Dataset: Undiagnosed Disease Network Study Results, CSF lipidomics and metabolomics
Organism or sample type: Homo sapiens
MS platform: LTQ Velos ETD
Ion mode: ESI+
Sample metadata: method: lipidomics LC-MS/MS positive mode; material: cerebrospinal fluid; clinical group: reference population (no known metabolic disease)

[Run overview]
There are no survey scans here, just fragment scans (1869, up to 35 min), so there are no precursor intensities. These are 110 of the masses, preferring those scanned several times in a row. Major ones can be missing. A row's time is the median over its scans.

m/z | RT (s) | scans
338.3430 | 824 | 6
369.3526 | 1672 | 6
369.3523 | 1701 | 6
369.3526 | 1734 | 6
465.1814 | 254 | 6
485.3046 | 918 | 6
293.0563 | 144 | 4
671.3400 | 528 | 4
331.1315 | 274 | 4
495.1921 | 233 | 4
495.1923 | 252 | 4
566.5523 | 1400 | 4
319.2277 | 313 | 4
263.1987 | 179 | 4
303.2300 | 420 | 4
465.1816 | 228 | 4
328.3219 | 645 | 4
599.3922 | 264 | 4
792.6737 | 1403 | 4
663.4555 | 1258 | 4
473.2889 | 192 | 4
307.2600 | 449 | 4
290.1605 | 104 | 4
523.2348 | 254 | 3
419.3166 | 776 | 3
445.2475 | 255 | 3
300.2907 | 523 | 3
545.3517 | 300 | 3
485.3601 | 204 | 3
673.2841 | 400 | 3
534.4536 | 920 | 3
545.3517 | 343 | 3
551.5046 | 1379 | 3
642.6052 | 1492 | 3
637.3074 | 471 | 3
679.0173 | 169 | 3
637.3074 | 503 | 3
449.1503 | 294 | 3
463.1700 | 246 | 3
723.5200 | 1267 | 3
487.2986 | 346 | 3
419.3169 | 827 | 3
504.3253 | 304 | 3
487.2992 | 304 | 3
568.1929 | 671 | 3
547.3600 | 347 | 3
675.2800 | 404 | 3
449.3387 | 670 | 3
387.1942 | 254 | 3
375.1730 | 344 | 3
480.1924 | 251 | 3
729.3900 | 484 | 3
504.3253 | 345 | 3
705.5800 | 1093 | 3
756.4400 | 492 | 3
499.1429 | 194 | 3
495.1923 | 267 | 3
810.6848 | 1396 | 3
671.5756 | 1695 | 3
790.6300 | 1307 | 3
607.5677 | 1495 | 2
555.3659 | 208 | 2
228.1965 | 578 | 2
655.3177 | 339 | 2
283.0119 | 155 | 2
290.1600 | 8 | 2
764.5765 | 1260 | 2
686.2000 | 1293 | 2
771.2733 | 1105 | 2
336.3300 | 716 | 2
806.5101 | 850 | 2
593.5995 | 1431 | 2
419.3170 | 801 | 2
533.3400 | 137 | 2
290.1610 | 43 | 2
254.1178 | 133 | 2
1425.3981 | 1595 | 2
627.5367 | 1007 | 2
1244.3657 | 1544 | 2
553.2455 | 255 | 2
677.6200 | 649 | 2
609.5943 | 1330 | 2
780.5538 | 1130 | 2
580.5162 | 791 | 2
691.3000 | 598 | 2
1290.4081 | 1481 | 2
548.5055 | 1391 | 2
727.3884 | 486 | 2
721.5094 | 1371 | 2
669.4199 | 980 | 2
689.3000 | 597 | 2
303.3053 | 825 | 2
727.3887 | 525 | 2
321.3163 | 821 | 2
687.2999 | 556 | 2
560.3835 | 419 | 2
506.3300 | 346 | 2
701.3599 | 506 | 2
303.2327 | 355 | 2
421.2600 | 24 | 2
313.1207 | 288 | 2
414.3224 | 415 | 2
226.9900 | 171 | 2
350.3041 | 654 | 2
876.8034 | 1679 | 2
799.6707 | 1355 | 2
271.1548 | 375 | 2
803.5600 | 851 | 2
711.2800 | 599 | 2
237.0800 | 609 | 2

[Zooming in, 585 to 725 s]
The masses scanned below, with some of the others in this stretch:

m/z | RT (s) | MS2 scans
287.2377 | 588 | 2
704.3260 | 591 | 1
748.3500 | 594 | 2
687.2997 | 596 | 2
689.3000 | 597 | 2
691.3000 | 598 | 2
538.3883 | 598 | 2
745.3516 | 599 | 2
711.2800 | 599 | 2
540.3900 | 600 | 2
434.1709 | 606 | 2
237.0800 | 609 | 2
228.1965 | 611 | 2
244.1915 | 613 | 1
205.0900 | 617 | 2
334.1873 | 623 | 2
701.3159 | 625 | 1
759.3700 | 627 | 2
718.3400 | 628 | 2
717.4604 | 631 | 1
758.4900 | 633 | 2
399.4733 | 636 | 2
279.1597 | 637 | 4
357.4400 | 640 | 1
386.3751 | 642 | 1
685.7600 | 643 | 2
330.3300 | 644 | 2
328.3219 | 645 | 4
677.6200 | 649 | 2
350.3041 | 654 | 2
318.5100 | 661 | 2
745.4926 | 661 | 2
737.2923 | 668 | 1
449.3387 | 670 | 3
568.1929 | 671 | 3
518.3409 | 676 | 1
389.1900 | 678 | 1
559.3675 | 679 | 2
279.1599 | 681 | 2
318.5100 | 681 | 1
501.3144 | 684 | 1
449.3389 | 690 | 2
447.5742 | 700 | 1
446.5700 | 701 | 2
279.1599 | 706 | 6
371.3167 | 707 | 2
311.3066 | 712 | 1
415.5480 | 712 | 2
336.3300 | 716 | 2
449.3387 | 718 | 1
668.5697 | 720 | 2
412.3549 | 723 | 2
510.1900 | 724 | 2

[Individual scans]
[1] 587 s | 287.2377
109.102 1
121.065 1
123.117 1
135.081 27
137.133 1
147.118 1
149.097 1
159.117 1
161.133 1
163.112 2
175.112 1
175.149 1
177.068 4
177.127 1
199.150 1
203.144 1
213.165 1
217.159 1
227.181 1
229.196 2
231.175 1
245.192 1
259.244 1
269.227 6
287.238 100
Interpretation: C20H31O+; most likely C20H30O as [M+H]+. No structure assigned. Confidence 0.86.
Peak assignments: 287.238 precursor | 269.227 C20H29+ | 229.196 C17H25+ | 163.112 C11H15O+ | 149.097 C10H13O+ | 137.133 C10H17+ | 135.081 C9H11O+ | 123.117 C9H15+

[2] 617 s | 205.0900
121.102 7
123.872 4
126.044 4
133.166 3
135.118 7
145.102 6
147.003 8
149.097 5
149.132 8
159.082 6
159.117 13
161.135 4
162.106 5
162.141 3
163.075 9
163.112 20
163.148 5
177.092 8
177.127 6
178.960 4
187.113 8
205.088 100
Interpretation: Formula: undetermined. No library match.

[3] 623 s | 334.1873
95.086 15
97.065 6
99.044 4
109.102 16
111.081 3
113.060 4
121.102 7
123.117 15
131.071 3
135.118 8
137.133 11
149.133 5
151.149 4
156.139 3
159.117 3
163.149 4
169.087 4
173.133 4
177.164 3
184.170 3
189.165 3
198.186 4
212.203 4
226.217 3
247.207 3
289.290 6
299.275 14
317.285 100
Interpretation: Ion formula probably C15H28NO7+. The call may need more than this one scan.

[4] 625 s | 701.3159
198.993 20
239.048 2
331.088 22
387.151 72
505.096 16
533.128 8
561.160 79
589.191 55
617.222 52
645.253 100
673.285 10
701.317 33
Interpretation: Losses from the precursor: C4H8 to 645.253. Ranked ion formulas (unconfirmed): C35H50NaO13+ 0.58. If right, neutral C35H50O13, [M+Na]+. If C35H50NaO13+: fragments: 673.285 C33H46NaO13+, 645.253 C31H42NaO13+, 617.222 C29H38NaO13+, 589.191 C27H34NaO13+, 561.160 C25H30NaO13+, 533.128 C23H26NaO13+, 505.096 C21H22NaO13+, 387.151 C14H27O12+, 331.088 C10H19O12+. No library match.

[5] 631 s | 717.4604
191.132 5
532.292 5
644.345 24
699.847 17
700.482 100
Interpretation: Ion formula probably C42H61N4O6+. This scan alone may not settle the call. Much of the strong signal is not assigned to this ion.

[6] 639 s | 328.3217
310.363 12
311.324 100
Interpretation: Ion formula C20H42NO2+; adduct and structure open. Much of the strong signal is not assigned to this ion.

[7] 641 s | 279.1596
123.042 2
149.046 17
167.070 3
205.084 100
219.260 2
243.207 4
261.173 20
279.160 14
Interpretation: Ion formula C16H23O4+; adduct and structure open. This scan alone may not settle the call.

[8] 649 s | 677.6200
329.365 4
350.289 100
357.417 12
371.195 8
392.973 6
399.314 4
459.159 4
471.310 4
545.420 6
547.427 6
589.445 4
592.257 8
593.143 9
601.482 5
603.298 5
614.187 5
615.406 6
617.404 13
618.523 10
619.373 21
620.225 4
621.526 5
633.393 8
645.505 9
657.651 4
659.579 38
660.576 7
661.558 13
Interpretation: Ion formula C40H82N2NaO4+; adduct and structure open. This ion alone may not settle the call.

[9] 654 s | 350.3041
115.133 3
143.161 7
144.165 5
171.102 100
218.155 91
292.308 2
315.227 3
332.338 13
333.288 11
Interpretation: Ion formula C20H41NNaO2+; adduct and structure open. This ion alone may not settle the call.

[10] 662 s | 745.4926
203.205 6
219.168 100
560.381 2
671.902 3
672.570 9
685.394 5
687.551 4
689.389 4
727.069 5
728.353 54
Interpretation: Ion formula probably C44H65N4O6+. This ion alone may not settle the call.

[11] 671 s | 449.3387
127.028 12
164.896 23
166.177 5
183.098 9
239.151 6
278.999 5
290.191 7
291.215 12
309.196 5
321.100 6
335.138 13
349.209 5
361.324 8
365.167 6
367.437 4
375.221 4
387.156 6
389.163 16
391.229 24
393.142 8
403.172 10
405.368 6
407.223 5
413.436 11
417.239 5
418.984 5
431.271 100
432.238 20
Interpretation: Ion formula probably C26H45N2O4+. This scan alone may not settle the call.

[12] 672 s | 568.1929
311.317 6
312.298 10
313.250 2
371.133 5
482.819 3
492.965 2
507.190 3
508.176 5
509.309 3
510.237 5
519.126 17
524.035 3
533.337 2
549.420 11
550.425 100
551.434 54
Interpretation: Reads as siloxane background ion. This scan alone may not settle the call. Confidence 0.93.

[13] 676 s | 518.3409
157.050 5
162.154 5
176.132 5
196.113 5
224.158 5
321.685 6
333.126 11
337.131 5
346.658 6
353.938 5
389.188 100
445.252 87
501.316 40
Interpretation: Ion formula probably C30H49NO4P+. This ion alone may not settle the call. Confidence 0.66.
Peak assignments: 501.316 C30H46O4P+ | 445.252 C26H38O4P+ | 389.188 C22H30O4P+ | 333.126 C18H22O4P+ | 196.113 C14H14N+

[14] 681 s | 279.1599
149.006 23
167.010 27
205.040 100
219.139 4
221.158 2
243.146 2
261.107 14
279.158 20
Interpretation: Ion formula C16H23O4+; adduct and structure open. This scan alone may not settle the call. Much of the strong signal is not assigned to this ion.

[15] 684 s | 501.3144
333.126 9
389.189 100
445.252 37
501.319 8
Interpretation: C30H46O4P+; most likely C30H45O4P as [M+H]+. No structure assigned. Confidence 0.78.
Ranked candidates for C30H45O4P [M+H]+: CC1c2cc(C(C)(C)C)cc(C(C)(C)C)c2OP(=O)(O)Oc2c1cc(C(C)(C)C)cc2C(C)(C)C: 22% | Cc1c(C(C)(C)C)cc(C(C)(C)C)c2c1-c1c(C)c(C(C)(C)C)cc(C(C)(C)C)c1OP(=O)(O)O2: 6% | CC(C)(C)c1cc2c(c(C(C)(C)C)c1)OP(=O)(O)Oc1c(cc(C(C)(C)C)cc1C(C)(C)C)CC2: 4% | something else: 68%
Peak assignments: 501.319 precursor | 445.252 C26H38O4P+ | 389.189 C22H30O4P+ | 333.126 C18H22O4P+

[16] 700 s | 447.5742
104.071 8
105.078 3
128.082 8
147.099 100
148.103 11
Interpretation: By mass alone: 128.082 C5H10N3O+, 104.071 C4H10NO2+. Formula: undetermined. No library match.

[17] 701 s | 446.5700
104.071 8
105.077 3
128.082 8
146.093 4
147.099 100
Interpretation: By mass alone: 128.082 C5H10N3O+, 104.071 C4H10NO2+. Formula: undetermined. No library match.

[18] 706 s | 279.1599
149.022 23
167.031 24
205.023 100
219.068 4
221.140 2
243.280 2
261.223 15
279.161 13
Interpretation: Ion formula C16H23O4+; adduct and structure open. This scan alone may not settle the call. Much of the strong signal is not assigned to this ion.

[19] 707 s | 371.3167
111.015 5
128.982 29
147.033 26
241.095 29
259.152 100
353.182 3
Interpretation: Ion formula C22H43O4+; adduct and structure open. This scan alone may not settle the call. Much of the strong signal is not assigned to this ion.

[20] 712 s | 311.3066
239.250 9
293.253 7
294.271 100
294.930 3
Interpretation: Ion formula probably C19H39N2O+. This scan alone may not settle the call. Much of the strong signal is not assigned to this ion.

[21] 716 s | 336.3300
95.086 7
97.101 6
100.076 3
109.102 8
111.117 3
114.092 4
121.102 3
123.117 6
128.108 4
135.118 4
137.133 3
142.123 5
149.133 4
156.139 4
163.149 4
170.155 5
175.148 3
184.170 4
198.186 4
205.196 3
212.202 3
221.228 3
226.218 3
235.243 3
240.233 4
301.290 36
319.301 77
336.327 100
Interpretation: By mass alone: 135.118 C10H15+, 128.108 C7H14NO+, 123.117 C9H15+, 114.092 C6H12NO+, 109.102 C8H13+, 97.101 C7H13+, 95.086 C7H11+. Formula: undetermined. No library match.

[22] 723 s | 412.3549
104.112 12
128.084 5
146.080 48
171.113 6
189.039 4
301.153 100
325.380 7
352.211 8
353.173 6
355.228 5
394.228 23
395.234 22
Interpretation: Ion formula C23H46N3O3+; adduct and structure open. This scan alone may not settle the call.

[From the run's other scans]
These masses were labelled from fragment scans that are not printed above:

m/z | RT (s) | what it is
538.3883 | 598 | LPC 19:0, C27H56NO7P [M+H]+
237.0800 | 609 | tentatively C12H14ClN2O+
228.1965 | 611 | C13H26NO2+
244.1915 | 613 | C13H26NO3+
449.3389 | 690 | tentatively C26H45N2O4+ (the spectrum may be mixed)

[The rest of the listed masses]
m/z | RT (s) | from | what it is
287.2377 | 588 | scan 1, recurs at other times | probably C20H30O [M+H]+ (perhaps background, or a peak's tail)
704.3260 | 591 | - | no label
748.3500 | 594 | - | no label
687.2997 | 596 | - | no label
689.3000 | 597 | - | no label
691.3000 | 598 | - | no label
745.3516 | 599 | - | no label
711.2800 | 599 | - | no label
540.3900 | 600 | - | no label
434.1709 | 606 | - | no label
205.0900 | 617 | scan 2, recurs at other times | no label (perhaps background, or a peak's tail)
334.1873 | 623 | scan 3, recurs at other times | tentatively C15H28NO7+ (perhaps background, or a peak's tail)
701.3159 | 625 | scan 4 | no label
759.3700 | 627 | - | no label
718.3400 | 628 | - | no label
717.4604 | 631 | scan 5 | tentatively C42H61N4O6+ (the spectrum may be mixed)
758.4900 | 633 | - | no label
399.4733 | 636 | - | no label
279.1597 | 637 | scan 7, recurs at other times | probably C16H23O4+ (perhaps background, or a peak's tail)
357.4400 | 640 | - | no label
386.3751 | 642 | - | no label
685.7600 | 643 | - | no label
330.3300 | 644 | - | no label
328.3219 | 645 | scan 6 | probably C20H42NO2+ (the spectrum may be mixed)
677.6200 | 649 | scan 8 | probably C40H82N2NaO4+
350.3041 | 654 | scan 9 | probably C20H41NNaO2+
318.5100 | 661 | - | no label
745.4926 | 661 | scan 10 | tentatively C44H65N4O6+
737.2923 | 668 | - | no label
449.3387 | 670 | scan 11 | tentatively C26H45N2O4+
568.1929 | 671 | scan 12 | probably a siloxane background ion
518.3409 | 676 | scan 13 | tentatively C30H49NO4P+
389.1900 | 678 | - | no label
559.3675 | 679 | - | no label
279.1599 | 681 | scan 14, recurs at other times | probably C16H23O4+ (the spectrum may be mixed) (perhaps background, or a peak's tail)
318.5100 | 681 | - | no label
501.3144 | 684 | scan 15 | probably C30H45O4P [M+H]+
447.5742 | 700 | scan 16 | no label
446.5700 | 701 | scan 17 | no label
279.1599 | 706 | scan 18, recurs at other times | probably C16H23O4+ (the spectrum may be mixed) (perhaps background, or a peak's tail)
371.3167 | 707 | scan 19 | probably C22H43O4+ (the spectrum may be mixed)
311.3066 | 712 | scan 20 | tentatively C19H39N2O+ (the spectrum may be mixed)
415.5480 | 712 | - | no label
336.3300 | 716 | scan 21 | no label
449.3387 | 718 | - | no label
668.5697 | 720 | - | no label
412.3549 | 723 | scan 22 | probably C23H46N3O3+
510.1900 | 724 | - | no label